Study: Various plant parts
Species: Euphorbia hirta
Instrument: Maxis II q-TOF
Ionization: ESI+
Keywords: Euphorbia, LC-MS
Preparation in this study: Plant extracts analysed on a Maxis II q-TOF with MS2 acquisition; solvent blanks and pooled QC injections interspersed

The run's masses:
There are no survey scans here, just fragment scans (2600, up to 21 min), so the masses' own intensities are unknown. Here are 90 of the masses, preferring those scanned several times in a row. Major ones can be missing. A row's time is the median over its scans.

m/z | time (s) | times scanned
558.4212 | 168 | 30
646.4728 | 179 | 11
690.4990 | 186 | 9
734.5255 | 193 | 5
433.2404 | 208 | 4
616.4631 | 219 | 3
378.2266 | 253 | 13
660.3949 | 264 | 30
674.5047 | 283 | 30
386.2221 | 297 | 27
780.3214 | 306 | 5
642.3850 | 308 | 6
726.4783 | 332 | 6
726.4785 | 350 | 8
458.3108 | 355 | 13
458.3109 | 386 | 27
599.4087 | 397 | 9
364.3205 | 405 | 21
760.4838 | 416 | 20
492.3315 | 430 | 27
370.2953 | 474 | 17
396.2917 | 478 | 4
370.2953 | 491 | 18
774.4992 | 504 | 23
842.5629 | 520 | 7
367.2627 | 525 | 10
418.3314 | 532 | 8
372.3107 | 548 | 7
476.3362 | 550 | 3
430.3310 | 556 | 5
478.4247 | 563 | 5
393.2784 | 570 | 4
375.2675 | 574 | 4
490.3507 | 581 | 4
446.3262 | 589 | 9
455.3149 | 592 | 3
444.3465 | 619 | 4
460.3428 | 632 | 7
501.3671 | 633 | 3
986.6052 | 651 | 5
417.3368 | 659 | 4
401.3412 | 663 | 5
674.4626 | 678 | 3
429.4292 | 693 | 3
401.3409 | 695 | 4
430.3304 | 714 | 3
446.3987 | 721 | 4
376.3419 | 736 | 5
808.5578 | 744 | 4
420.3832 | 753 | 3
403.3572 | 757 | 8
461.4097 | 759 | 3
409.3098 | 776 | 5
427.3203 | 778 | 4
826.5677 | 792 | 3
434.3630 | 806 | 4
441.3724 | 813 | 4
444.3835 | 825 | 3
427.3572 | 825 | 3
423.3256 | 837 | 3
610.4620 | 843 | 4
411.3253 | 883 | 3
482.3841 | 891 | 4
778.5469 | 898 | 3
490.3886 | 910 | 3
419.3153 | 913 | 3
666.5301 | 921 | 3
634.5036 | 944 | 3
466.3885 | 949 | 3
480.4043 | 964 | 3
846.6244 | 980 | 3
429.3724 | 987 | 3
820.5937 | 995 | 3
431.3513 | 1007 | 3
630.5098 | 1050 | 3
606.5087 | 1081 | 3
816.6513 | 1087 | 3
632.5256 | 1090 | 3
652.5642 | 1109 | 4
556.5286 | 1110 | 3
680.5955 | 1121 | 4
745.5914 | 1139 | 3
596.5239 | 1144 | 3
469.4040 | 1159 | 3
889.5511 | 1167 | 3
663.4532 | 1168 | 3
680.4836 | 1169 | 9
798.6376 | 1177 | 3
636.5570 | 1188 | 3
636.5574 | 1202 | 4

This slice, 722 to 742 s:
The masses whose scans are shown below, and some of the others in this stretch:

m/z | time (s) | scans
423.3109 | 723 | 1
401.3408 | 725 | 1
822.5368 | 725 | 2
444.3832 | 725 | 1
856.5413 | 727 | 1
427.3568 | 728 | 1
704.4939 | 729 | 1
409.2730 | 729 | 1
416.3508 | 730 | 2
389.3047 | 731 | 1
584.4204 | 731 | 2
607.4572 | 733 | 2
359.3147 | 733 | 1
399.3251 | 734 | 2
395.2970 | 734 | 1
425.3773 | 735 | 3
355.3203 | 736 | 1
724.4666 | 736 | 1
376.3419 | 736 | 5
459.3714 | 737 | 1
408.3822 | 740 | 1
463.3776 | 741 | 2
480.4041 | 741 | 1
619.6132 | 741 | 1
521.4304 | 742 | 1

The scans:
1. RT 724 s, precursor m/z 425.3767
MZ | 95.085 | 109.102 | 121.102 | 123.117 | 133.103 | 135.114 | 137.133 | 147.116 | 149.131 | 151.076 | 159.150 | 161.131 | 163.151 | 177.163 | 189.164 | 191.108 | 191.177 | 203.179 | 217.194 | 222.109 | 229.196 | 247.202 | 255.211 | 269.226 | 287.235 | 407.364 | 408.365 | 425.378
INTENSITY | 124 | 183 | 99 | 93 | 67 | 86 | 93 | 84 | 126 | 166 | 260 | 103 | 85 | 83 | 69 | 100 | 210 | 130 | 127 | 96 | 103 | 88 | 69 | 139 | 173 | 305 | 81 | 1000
Peaks explained: 269.226 C20H29+, 217.194 C16H25+, 203.179 C15H23+. Ion formula C30H49O+; adduct and structure open.

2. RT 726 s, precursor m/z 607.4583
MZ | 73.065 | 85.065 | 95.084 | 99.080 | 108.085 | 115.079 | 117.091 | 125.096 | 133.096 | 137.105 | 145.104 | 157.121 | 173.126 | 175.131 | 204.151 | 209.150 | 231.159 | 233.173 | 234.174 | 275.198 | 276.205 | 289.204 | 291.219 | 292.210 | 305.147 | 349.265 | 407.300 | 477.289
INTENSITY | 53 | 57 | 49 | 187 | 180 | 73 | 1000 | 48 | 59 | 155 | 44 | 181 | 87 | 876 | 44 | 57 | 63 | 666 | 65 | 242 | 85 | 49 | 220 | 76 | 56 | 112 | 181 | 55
Small ions: 117.091 C6H13O2+, 99.080 C6H11O+, 73.065 C4H9O+. Formula: undetermined. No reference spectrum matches.

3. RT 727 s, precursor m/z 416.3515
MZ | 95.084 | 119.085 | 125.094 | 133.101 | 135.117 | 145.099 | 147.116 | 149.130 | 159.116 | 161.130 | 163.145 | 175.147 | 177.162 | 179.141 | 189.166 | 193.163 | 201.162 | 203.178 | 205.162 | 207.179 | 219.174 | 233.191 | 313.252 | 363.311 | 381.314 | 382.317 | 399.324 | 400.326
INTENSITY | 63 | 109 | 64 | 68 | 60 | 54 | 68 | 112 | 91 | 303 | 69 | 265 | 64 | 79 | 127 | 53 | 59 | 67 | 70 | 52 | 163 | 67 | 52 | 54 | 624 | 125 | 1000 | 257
Mass differences fit NH3 to 399.324, H2O + NH3 to 381.314. Ion formula probably C27H46NO2+. Another ion of the same compound would help confirm this.

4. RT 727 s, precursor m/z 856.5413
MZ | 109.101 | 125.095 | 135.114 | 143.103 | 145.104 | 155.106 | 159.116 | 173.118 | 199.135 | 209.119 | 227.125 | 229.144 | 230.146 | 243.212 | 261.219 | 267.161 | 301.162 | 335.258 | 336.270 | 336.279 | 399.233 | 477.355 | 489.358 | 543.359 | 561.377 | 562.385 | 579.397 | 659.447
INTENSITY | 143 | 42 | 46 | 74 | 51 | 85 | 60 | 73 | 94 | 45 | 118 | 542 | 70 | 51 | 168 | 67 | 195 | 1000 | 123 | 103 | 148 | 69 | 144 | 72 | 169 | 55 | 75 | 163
Small ions: 155.106 C9H15O2+, 109.101 C8H13+. Formula: undetermined. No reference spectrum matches.

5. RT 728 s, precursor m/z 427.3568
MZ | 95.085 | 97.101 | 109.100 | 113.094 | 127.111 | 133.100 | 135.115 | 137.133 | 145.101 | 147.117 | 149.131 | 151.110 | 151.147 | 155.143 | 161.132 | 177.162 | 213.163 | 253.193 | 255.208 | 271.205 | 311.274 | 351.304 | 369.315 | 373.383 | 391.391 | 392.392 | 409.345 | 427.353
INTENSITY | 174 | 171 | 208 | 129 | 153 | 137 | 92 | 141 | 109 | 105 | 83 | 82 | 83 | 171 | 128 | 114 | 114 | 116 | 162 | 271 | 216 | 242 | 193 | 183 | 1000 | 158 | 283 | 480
Mass differences fit H2O to 409.345. Fragment formulas: 409.345 C29H45O+, 351.304 C26H39+, 271.205 C19H27O+. Ion formula C29H47O2+; adduct and structure open.

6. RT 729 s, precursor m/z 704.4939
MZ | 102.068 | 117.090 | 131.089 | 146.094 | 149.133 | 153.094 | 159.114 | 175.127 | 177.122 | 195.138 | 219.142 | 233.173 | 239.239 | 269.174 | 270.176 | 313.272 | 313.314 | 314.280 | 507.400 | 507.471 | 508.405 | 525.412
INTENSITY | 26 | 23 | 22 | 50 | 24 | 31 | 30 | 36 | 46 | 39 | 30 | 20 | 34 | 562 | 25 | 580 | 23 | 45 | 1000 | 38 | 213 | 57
Ion formula probably C37H70NO11+. A better scan would help confirm this.

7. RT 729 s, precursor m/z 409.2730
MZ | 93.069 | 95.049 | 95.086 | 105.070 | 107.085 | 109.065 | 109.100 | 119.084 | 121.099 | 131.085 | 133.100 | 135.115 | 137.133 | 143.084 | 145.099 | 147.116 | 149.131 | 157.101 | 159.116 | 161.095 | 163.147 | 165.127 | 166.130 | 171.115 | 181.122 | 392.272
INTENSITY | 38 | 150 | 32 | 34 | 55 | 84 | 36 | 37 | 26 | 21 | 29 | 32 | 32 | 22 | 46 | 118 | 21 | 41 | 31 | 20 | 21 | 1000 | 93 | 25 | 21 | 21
Fragments: 165.127 C11H17O+, 147.116 C11H15+, 95.049 C6H7O+. Ion formula probably C27H37O3+.

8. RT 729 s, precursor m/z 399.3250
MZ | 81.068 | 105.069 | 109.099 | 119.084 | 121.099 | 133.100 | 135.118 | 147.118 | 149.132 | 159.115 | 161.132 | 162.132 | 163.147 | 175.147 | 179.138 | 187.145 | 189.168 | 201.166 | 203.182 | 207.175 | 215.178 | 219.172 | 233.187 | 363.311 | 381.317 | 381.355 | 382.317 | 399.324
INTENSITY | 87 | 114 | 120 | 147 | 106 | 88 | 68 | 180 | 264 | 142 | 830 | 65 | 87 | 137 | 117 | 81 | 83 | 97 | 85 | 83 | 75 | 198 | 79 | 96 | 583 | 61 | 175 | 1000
Ion formula C27H43O2+; adduct and structure open. A better scan would help confirm this.

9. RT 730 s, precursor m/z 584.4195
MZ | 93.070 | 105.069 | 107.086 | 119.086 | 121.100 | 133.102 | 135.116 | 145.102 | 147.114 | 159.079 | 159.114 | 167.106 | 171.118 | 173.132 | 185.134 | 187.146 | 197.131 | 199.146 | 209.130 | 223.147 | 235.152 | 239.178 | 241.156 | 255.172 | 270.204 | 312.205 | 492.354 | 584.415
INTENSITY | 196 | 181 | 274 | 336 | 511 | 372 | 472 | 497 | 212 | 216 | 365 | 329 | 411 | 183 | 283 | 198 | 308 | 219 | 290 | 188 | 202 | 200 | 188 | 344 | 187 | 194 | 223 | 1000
Small ions: 173.132 C13H17+, 119.086 C9H11+, 105.069 C8H9+. Formula: undetermined. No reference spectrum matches.

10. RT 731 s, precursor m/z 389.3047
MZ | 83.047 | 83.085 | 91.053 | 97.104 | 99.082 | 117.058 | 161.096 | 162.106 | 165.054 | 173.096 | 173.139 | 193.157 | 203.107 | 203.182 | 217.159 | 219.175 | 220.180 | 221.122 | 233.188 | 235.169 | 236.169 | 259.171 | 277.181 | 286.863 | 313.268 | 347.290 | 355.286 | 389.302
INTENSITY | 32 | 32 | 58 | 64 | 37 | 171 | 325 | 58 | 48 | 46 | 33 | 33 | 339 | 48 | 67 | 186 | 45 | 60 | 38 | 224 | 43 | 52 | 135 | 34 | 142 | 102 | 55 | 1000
Peaks explained: 235.169 C15H23O2+, 219.175 C15H23O+, 161.096 C11H13O+, 91.053 C7H7+. Ion formula probably C25H41O3+.

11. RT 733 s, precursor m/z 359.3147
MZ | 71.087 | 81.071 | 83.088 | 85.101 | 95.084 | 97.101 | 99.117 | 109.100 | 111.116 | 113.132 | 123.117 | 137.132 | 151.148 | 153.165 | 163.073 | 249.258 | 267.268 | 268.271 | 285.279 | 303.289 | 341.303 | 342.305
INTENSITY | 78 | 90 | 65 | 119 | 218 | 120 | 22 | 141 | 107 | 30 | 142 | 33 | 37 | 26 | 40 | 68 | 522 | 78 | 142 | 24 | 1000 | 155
The precursor loses H2O (water) to 341.303, C3H6O2 (methyl acetate or propionic acid) to 285.279. [M+H]+ of C21H42O4. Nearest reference: MG 18:0; the fit is partial.

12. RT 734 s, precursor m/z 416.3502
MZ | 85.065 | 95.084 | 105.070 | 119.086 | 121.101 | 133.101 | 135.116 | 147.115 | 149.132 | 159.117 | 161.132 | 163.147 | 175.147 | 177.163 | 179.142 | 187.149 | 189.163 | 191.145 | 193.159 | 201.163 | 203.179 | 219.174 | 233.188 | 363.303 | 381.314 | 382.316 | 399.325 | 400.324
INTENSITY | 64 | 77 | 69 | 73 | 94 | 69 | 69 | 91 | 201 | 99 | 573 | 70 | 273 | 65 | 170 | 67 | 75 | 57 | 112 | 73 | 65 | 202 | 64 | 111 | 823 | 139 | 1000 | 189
Mass differences fit H2O + NH3 to 381.314. C27H46NO2+; most likely C27H42O2 as [M+NH4]+. No structure assigned.

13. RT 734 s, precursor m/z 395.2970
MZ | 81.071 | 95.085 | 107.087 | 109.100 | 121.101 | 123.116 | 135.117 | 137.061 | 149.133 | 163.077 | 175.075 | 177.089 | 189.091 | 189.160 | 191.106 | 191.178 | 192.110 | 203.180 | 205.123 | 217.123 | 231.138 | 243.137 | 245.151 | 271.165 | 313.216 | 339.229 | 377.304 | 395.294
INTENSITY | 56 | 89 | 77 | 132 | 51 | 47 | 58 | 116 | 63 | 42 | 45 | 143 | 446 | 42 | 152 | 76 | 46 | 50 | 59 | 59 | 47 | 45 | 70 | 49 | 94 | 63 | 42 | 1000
Small ions: 109.100 C8H13+, 95.085 C7H11+. Formula: undetermined. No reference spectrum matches.

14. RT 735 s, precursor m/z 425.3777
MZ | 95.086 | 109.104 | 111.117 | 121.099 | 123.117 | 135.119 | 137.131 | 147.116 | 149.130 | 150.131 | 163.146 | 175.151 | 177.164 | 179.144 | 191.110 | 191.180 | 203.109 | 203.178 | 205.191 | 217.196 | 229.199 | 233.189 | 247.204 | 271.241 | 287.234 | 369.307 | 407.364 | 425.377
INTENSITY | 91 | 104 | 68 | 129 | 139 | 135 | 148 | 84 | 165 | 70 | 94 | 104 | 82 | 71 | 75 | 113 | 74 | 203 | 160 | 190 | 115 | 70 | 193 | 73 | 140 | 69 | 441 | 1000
Assigned product ions: 147.116 C11H15+, 95.086 C7H11+. Ion formula C30H49O+; adduct and structure open.

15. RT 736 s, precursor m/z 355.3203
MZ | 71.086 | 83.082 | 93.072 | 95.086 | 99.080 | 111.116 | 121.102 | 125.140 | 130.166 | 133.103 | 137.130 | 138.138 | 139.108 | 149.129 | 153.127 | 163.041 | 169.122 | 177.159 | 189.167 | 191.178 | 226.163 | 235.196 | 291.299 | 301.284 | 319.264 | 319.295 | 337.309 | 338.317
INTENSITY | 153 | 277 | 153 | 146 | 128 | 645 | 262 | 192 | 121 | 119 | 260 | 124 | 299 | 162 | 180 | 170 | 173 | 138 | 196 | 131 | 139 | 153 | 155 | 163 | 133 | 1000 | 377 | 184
Mass differences fit H2O to 337.309. Fragments: 337.309 C22H41O2+, 169.122 C10H17O2+, 153.127 C10H17O+, 111.116 C8H15+. Ion formula C22H43O3+; adduct and structure open.

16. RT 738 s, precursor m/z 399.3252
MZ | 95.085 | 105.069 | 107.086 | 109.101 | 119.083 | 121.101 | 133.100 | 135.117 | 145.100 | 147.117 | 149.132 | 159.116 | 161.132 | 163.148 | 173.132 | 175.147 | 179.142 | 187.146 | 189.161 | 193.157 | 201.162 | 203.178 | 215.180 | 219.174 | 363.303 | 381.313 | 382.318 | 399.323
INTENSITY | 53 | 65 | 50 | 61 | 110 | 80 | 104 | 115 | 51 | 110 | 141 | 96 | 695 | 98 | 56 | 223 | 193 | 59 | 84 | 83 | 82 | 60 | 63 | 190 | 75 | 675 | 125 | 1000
Appears at about the same time as scan 12, and together they fit one molecule, C27H42O2, as [M+NH4]+ there and [M+H]+ here. So this ion is probably C27H43O2+.

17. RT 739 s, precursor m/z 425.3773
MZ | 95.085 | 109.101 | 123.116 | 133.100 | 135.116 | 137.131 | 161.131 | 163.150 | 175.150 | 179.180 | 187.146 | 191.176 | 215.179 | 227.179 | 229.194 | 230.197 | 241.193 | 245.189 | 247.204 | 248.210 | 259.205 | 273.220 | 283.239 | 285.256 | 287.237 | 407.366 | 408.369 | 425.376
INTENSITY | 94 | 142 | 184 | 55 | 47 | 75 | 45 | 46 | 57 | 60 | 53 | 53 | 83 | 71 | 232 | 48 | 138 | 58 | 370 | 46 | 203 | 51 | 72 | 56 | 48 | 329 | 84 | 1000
Fragment formulas: 407.366 C30H47+, 247.204 C17H27O+. Ion formula C30H49O+; adduct and structure open.

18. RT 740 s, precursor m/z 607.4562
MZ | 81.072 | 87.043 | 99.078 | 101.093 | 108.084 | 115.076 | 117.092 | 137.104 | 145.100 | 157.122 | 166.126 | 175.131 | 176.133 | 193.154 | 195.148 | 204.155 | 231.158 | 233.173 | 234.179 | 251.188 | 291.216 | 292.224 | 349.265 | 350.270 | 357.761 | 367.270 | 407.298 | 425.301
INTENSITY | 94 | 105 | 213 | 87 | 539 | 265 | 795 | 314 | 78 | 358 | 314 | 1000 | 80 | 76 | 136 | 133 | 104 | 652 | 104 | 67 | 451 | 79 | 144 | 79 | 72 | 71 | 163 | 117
Small ions: 145.100 C11H13+, 115.076 C6H11O2+, 87.043 C4H7O2+. Formula: undetermined. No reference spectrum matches.

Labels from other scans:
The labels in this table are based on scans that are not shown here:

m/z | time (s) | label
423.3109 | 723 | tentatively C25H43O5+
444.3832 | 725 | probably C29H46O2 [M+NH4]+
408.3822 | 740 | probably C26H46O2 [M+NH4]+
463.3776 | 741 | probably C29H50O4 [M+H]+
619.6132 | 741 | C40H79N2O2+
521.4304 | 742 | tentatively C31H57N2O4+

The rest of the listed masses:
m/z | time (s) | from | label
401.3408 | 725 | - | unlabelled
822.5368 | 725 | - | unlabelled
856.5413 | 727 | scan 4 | unlabelled
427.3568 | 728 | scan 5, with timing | probably [M+H]+ of the molecule that gives 444.3832 (C29H46O2)
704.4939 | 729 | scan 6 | tentatively C37H70NO11+
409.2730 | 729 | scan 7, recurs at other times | tentatively C27H37O3+ (perhaps background, or a peak's tail)
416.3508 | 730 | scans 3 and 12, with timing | probably [M+NH4]+ of the molecule that gives 399.3251 (C27H42O2)
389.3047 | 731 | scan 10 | tentatively C25H41O3+
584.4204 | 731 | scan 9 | unlabelled
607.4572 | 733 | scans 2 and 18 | unlabelled
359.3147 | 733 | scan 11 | tentatively MG 18:0 or an isomer, C21H42O4 [M+H]+
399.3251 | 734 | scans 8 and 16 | probably C27H42O2 [M+H]+
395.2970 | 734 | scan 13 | unlabelled
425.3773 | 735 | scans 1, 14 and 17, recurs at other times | probably C30H49O+ (perhaps background, or a peak's tail)
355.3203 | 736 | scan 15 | probably C22H43O3+
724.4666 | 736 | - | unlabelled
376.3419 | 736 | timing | probably [M+NH4]+ of the molecule that gives 359.3147 (tentatively MG 18:0 or an isomer)
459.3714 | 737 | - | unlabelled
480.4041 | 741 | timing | probably [M+NH4]+ of the molecule that gives 463.3776 (C29H50O4)

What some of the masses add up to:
- At 725 s, 2 masses probably come from one molecule, C29H46O2: 444.3832 [M+NH4]+ and 427.3568 [M+H]+.
- At 733 s, 2 masses probably come from one molecule, tentatively MG 18:0 or an isomer (C21H42O4): 359.3147 [M+H]+ and 376.3419 [M+NH4]+.
- At 734 s, 2 masses probably come from one molecule, C27H42O2: 399.3251 [M+H]+ and 416.3508 [M+NH4]+.
- At 741 s, 2 masses probably come from one molecule, C29H50O4: 463.3776 [M+H]+ and 480.4041 [M+NH4]+.